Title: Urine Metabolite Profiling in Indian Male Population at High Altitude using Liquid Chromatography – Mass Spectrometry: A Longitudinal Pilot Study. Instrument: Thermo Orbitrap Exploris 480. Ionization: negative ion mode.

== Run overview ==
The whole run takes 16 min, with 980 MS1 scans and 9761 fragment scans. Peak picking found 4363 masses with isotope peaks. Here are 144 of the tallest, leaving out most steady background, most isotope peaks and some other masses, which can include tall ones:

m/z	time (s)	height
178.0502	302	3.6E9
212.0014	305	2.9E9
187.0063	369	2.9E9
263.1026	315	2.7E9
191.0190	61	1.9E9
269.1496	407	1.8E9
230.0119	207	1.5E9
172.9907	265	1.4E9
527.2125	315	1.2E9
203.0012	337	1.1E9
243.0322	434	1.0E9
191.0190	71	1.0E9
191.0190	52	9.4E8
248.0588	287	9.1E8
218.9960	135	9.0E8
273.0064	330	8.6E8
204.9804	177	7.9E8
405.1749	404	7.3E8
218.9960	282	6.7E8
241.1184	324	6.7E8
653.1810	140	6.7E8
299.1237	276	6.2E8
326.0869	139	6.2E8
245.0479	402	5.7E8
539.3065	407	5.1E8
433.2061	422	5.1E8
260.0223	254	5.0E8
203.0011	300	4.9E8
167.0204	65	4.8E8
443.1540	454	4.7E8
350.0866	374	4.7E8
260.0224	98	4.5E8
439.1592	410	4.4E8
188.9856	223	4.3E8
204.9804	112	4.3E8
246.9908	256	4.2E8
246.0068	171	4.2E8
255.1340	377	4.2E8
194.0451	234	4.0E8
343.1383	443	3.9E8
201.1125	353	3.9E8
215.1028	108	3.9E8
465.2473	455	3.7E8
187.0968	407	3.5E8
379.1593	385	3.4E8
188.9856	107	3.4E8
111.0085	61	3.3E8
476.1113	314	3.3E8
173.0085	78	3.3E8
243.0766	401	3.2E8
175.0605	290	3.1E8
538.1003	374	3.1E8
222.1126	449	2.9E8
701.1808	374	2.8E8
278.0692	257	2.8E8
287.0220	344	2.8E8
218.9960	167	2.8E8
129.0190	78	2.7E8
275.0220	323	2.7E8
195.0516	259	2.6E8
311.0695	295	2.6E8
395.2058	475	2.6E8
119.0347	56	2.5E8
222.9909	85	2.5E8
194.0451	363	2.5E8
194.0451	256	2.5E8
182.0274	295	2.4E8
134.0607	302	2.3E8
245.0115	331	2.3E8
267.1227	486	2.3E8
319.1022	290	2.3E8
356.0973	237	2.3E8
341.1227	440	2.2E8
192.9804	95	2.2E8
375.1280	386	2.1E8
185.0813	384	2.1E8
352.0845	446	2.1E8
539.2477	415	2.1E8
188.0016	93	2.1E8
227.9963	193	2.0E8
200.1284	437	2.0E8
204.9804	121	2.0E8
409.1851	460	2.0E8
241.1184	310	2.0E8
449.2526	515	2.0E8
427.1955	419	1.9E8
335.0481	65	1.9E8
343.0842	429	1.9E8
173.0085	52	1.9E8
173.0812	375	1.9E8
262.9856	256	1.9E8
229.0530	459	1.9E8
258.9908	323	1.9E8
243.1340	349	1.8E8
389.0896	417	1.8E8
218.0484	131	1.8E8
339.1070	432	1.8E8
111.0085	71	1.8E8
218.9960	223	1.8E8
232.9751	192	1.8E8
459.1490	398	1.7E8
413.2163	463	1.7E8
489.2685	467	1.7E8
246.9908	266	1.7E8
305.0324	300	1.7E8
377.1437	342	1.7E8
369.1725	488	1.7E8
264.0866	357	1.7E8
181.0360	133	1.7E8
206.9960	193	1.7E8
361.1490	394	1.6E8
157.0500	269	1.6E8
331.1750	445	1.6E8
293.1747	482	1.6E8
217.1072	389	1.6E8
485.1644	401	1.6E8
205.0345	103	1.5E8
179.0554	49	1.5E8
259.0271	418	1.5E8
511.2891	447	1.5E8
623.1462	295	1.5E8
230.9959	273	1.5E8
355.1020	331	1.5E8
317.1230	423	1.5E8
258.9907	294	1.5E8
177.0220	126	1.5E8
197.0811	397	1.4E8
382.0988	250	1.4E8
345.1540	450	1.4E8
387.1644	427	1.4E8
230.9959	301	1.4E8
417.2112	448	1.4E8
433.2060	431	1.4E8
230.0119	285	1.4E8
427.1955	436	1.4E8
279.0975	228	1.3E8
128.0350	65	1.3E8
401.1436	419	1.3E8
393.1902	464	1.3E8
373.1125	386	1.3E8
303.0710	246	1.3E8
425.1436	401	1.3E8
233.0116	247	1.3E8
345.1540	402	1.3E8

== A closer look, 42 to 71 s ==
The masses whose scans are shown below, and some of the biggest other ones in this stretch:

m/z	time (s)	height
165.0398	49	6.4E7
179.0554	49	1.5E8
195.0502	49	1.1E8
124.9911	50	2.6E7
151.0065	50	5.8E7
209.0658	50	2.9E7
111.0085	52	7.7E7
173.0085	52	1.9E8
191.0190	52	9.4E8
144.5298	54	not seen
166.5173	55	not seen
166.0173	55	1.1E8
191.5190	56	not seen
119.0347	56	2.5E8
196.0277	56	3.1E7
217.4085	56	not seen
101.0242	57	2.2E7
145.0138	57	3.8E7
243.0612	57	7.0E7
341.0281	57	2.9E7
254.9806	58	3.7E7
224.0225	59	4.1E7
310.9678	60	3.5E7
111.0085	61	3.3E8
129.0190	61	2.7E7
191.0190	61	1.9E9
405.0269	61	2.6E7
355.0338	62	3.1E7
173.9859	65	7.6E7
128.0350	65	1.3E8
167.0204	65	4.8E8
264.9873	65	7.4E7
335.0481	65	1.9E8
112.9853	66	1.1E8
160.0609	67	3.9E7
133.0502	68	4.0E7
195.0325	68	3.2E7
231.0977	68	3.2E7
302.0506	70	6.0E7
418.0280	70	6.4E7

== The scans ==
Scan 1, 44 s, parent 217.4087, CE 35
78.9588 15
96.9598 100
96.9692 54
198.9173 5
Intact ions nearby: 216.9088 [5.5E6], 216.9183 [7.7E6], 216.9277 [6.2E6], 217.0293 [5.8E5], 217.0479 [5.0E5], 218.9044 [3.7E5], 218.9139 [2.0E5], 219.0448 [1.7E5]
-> Reads as inorganic or metal-containing ion. (p = 0.80)

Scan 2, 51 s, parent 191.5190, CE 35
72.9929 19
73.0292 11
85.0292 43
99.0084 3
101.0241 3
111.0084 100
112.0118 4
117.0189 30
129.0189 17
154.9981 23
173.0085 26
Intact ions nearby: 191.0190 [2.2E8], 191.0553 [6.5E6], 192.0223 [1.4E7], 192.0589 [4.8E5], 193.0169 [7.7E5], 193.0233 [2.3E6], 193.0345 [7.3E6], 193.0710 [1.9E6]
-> Unknown.

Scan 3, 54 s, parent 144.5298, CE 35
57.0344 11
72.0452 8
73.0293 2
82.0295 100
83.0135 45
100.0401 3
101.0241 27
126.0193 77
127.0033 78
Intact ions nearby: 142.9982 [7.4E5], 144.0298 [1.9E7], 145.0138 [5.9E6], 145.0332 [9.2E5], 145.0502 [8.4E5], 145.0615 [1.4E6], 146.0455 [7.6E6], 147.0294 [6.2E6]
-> No annotation.

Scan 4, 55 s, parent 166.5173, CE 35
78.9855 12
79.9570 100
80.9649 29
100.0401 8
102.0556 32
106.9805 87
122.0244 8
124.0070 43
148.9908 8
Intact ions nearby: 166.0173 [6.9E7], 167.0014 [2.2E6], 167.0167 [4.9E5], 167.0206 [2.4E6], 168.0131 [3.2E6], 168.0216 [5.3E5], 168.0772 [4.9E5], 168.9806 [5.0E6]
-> Reads as inorganic or metal-containing ion. (p = 0.80)

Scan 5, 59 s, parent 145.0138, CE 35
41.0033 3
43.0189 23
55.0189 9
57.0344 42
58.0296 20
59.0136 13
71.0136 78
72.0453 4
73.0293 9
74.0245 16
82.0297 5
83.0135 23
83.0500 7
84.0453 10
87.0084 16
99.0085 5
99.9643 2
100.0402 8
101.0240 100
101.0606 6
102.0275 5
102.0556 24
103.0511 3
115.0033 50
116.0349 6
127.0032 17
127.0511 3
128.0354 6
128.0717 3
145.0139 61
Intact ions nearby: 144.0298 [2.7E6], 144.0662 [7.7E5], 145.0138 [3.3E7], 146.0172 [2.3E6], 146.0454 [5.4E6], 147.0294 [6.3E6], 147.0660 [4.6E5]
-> Likely formula C5H6O5 ([M-H]-, ion C5H5O5-). (p = 0.96).
Chance of each structure for C5H6O5 [M-H]-: 3-hydroxy-3-(hydroxymethyl)oxolane-2,5-dione, O=C1CC(O)(CO)C(=O)O1: 0.08; 3,4-dihydroxy-5-oxooxolane-2-carbaldehyde, O=CC1OC(=O)C(O)C1O: 0.07; 2,5-dihydroxy-3,4-dioxopentanal, O=CC(O)C(=O)C(=O)CO: 0.06; not listed: 0.79
Annotated peaks: m/z 43.0189 C2H3O- loss of C3H2O4; m/z 55.0189 C3H3O- loss of C2H2O4; m/z 57.0344 C3H5O- loss of C2O4; m/z 59.0136 C2H3O2- loss of C3H2O3; m/z 71.0136 C3H3O2- loss of C2H2O3; m/z 73.0293 C3H5O2- loss of C2O3; m/z 83.0135 C4H3O2- loss of CH2O3; m/z 87.0084 C3H3O3- loss of C2H2O2; m/z 99.0085 C4H3O3- loss of CH2O2; m/z 101.0240 C4H5O3- loss of CO2; m/z 115.0033 C4H3O4- loss of CH2O; m/z 127.0032 C5H3O4- loss of H2O; m/z 145.0139 C5H5O5- (precursor)

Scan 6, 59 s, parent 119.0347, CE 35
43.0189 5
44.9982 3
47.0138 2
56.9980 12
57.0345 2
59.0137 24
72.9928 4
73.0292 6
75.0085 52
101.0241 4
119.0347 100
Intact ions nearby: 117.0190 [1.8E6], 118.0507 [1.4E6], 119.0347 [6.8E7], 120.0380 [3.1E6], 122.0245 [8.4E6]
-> Composition C4H7O4-; not identified further. (p = 1.00).
Annotated peaks: m/z 43.0189 C2H3O- loss of C2H4O3; m/z 44.9982 CHO2- loss of C3H6O2; m/z 47.0138 CH3O2- loss of C3H4O2; m/z 56.9980 C2HO2- loss of C2H6O2; m/z 59.0137 C2H3O2- loss of C2H4O2; m/z 72.9928 C2HO3- loss of C2H6O; m/z 73.0292 C3H5O2- loss of CH2O2; m/z 75.0085 C2H3O3- loss of C2H4O; m/z 101.0241 C4H5O3- loss of H2O; m/z 119.0347 C4H7O4- (precursor)

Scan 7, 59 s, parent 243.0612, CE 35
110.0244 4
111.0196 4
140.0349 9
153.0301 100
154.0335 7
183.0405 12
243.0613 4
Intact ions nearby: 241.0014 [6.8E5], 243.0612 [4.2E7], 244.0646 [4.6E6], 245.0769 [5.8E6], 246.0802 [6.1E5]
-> [M-H]-, C9H12N2O6, O=c1[nH]cc(C2OC(CO)C(O)C2O)c(=O)[nH]1, Pseudouridine [level 2] Isomers are not excluded.
Annotated peaks: m/z 110.0244 C5H4NO2- loss of C4H7NO4; m/z 111.0196 C4H3N2O2- from *c1c[nH]c(=O)[nH]c1=O; m/z 140.0349 C6H6NO3- loss of C3H5NO3; m/z 153.0301 C6H5N2O3- loss of C3H6O3; m/z 183.0405 C7H7N2O4- loss of C2H4O2; m/z 243.0613 C9H11N2O6- (precursor)

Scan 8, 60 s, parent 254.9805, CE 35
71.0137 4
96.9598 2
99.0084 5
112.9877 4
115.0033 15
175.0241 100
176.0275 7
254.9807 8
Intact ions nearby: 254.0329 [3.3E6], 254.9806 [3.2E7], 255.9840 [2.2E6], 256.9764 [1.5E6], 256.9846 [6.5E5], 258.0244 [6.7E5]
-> Likely formula C6H8O9S ([M-H]-, ion C6H7O9S-). (p = 0.99).
Chance of each structure for C6H8O9S [M-H]-: ascorbic acid 2-sulfate, O=C1OC(C(O)CO)C(O)=C1OS(=O)(=O)O: 0.26; Ascorbic acid 3-sulfate, O=C1OC(C(O)CO)C(OS(=O)(=O)O)=C1O: 0.08; not listed: 0.66
Annotated peaks: m/z 71.0137 C3H3O2- loss of C3H4O7S; m/z 99.0084 C4H3O3- loss of C2H4O6S; m/z 115.0033 C4H3O4- loss of C2H4O5S; m/z 175.0241 C6H7O6- loss of SO3; m/z 254.9807 C6H7O9S- (precursor)

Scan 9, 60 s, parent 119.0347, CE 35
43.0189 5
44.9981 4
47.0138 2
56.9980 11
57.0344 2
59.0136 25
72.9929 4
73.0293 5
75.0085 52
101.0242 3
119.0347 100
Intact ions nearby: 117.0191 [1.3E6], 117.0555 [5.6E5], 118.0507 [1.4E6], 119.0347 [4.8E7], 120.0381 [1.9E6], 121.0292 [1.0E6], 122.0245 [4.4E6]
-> Composition C4H7O4-; not identified further. (p = 1.00). Likely class: Organooxygen compounds.
Annotated peaks: m/z 43.0189 C2H3O- loss of C2H4O3; m/z 44.9981 CHO2- loss of C3H6O2; m/z 56.9980 C2HO2- loss of C2H6O2; m/z 59.0136 C2H3O2- loss of C2H4O2; m/z 72.9929 C2HO3- loss of C2H6O; m/z 73.0293 C3H5O2- loss of CH2O2; m/z 75.0085 C2H3O3- loss of C2H4O; m/z 101.0242 C4H5O3- loss of H2O; m/z 119.0347 C4H7O4- (precursor)

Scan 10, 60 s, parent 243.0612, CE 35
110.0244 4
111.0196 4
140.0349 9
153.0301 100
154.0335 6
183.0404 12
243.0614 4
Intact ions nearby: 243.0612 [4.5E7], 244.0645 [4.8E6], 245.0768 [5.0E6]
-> Pseudouridine, C9H12N2O6, [M-H]-, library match (level 2). SMILES C1(O)C(c2c[nH]c(=O)[nH]c2=O)OC(CO)C1O Stereochemistry is not determined.
Annotated peaks: m/z 110.0244 C5H4NO2- loss of C4H7NO4; m/z 111.0196 C4H3N2O2- from *c1c[nH]c(=O)[nH]c1=O; m/z 140.0349 C6H6NO3- loss of C3H5NO3; m/z 153.0301 C6H5N2O3- loss of C3H6O3; m/z 183.0404 C7H7N2O4- loss of C2H4O2; m/z 243.0614 C9H11N2O6- (precursor)

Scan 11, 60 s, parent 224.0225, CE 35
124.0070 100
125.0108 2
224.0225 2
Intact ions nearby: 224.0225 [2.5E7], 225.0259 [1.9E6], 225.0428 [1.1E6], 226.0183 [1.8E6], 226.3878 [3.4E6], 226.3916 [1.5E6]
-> Likely formula C6H11NO6S ([M-H]-, ion C6H10NO6S-). (p = 1.00). Likely class: Fatty Acyls.
Chance of each structure for C6H11NO6S [M-H]-: succinoyltaurine, O=C(O)CCC(=O)NCCS(=O)(=O)O: 0.49; not listed: 0.51
Annotated peaks: m/z 124.0070 C2H6NO3S- loss of C4H4O3; m/z 224.0225 C6H10NO6S- (precursor)

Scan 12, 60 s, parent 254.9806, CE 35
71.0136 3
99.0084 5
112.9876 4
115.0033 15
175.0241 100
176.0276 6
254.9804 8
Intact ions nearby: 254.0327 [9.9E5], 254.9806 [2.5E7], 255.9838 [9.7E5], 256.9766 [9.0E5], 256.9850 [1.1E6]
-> Likely formula C6H8O9S ([M-H]-, ion C6H7O9S-). (p = 0.99).
Chance of each structure for C6H8O9S [M-H]-: ascorbic acid 2-sulfate, O=C1OC(C(O)CO)C(O)=C1OS(=O)(=O)O: 0.26; Ascorbic acid 3-sulfate, O=C1OC(C(O)CO)C(OS(=O)(=O)O)=C1O: 0.08; not listed: 0.66
Annotated peaks: m/z 99.0084 C4H3O3- loss of C2H4O6S; m/z 115.0033 C4H3O4- loss of C2H4O5S; m/z 175.0241 C6H7O6- loss of SO3; m/z 254.9804 C6H7O9S- (precursor)

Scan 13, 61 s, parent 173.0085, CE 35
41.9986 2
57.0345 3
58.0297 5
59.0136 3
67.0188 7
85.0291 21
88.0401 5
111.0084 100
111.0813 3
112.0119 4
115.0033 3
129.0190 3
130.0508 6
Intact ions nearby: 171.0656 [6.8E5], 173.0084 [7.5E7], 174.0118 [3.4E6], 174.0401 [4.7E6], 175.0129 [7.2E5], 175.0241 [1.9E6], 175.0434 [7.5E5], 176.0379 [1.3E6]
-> Likely formula C6H6O6 ([M-H]-, ion C6H5O6-). (p = 0.85).
Chance of each structure: 3,4-dihydroxyhexa-2,4-dienedioic acid, O=C(O)C=C(O)C(O)=CC(=O)O as [M-H]-: 0.06; Citric acid, O=C(O)CC(O)(CC(=O)O)C(=O)O as [M-H-H2O]-: 0.04; not listed: 0.90
Annotated peaks: m/z 67.0188 C4H3O- loss of C2H2O5; m/z 85.0291 C4H5O2- loss of C2O4; m/z 111.0084 C5H3O3- loss of CH2O3

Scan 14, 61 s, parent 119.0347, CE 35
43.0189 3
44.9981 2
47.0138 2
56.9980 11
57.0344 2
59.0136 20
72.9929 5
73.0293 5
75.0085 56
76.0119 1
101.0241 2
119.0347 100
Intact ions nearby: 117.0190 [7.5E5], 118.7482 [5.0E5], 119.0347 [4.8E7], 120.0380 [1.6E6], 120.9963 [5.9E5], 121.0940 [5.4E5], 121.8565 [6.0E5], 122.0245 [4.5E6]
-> Composition C4H7O4-; not identified further. (p = 1.00). Likely class: Organooxygen compounds.
Annotated peaks: m/z 43.0189 C2H3O- loss of C2H4O3; m/z 44.9981 CHO2- loss of C3H6O2; m/z 56.9980 C2HO2- loss of C2H6O2; m/z 59.0136 C2H3O2- loss of C2H4O2; m/z 72.9929 C2HO3- loss of C2H6O; m/z 73.0293 C3H5O2- loss of CH2O2; m/z 75.0085 C2H3O3- loss of C2H4O; m/z 101.0241 C4H5O3- loss of H2O; m/z 119.0347 C4H7O4- (precursor)

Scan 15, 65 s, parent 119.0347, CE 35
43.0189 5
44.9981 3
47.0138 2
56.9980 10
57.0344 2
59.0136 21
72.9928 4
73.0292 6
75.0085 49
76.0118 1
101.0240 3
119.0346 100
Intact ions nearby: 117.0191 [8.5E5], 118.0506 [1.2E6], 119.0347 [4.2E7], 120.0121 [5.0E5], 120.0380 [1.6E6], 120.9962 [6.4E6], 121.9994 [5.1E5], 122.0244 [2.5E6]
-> Composition C4H7O4-; not identified further. (p = 1.00). Likely class: Organooxygen compounds.
Annotated peaks: m/z 43.0189 C2H3O- loss of C2H4O3; m/z 44.9981 CHO2- loss of C3H6O2; m/z 56.9980 C2HO2- loss of C2H6O2; m/z 57.0344 C3H5O- loss of CH2O3; m/z 59.0136 C2H3O2- loss of C2H4O2; m/z 72.9928 C2HO3- loss of C2H6O; m/z 73.0292 C3H5O2- loss of CH2O2; m/z 75.0085 C2H3O3- loss of C2H4O; m/z 101.0240 C4H5O3- loss of H2O; m/z 119.0346 C4H7O4- (precursor)

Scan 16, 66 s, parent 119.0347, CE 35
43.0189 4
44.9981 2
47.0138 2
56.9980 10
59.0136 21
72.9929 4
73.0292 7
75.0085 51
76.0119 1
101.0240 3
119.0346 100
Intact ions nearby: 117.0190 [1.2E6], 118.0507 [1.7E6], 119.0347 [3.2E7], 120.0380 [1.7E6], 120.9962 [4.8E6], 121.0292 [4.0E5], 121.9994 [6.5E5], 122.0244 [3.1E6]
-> Composition C4H7O4-; not identified further. (p = 1.00). Likely class: Organooxygen compounds.
Annotated peaks: m/z 43.0189 C2H3O- loss of C2H4O3; m/z 44.9981 CHO2- loss of C3H6O2; m/z 56.9980 C2HO2- loss of C2H6O2; m/z 59.0136 C2H3O2- loss of C2H4O2; m/z 72.9929 C2HO3- loss of C2H6O; m/z 73.0292 C3H5O2- loss of CH2O2; m/z 75.0085 C2H3O3- loss of C2H4O; m/z 101.0240 C4H5O3- loss of H2O; m/z 119.0346 C4H7O4- (precursor)

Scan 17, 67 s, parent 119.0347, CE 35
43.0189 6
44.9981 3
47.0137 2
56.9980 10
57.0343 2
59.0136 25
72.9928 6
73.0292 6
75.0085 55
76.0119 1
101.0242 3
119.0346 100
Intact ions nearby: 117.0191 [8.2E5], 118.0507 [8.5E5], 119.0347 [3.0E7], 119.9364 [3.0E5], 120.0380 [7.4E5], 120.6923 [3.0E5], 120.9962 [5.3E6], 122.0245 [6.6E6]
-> Composition C4H7O4-; not identified further. (p = 1.00). Likely class: Organooxygen compounds.
Annotated peaks: m/z 43.0189 C2H3O- loss of C2H4O3; m/z 44.9981 CHO2- loss of C3H6O2; m/z 56.9980 C2HO2- loss of C2H6O2; m/z 59.0136 C2H3O2- loss of C2H4O2; m/z 72.9928 C2HO3- loss of C2H6O; m/z 73.0292 C3H5O2- loss of CH2O2; m/z 75.0085 C2H3O3- loss of C2H4O; m/z 101.0242 C4H5O3- loss of H2O; m/z 119.0346 C4H7O4- (precursor)

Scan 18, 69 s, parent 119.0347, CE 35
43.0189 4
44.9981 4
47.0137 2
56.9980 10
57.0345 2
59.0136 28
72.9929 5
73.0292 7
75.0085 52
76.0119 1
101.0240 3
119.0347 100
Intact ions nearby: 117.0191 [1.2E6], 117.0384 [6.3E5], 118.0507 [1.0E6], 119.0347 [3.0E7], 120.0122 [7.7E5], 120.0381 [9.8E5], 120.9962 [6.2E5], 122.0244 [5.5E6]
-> Composition C4H7O4-; not identified further. (p = 1.00).
Annotated peaks: m/z 43.0189 C2H3O- loss of C2H4O3; m/z 44.9981 CHO2- loss of C3H6O2; m/z 56.9980 C2HO2- loss of C2H6O2; m/z 59.0136 C2H3O2- loss of C2H4O2; m/z 72.9929 C2HO3- loss of C2H6O; m/z 73.0292 C3H5O2- loss of CH2O2; m/z 75.0085 C2H3O3- loss of C2H4O; m/z 101.0240 C4H5O3- loss of H2O; m/z 119.0347 C4H7O4- (precursor)

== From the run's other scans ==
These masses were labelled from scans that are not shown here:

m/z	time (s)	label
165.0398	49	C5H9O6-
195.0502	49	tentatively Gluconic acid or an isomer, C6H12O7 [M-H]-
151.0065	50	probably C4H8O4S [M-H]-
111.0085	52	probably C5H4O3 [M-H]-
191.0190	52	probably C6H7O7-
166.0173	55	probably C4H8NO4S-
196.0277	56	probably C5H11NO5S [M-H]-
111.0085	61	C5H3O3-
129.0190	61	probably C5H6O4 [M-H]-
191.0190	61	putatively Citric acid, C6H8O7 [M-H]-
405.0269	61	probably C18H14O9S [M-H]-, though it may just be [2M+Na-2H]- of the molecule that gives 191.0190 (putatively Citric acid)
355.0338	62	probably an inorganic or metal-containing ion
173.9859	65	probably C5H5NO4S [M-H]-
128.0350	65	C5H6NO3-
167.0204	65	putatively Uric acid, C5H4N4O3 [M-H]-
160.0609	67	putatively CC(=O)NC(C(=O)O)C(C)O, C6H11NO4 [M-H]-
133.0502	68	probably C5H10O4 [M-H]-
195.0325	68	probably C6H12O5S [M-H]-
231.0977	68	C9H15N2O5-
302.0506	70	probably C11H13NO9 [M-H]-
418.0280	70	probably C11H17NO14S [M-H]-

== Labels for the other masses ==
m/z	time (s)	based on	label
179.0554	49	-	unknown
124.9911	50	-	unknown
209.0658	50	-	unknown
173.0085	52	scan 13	probably C6H6O6 [M-H]-
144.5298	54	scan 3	unknown
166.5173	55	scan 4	probably an inorganic or metal-containing ion (not in the survey scan, so doubtful)
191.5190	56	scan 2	unknown
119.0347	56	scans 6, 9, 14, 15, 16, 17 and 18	C4H7O4-
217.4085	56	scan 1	probably an inorganic or metal-containing ion (not in the survey scan, so doubtful)
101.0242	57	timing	probably an in-source fragment of the molecule that gives 145.0138 (C5H6O5)
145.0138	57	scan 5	probably C5H6O5 [M-H]-
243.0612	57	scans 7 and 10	putatively Pseudouridine, C9H12N2O6 [M-H]-
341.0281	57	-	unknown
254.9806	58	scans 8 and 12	probably C6H8O9S [M-H]-
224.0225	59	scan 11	probably C6H11NO6S [M-H]-
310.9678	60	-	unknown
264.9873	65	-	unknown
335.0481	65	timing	probably [2M-H]- of the molecule that gives 167.0204 (putatively Uric acid)
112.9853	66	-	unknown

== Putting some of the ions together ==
- At 57 s, 2 masses probably come from one molecule, C5H6O5: 145.0138 [M-H]- and 101.0242 fragment.
- At 65 s, 2 masses probably come from one molecule, putatively Uric acid (C5H4N4O3): 167.0204 [M-H]- and 335.0481 [2M-H]-.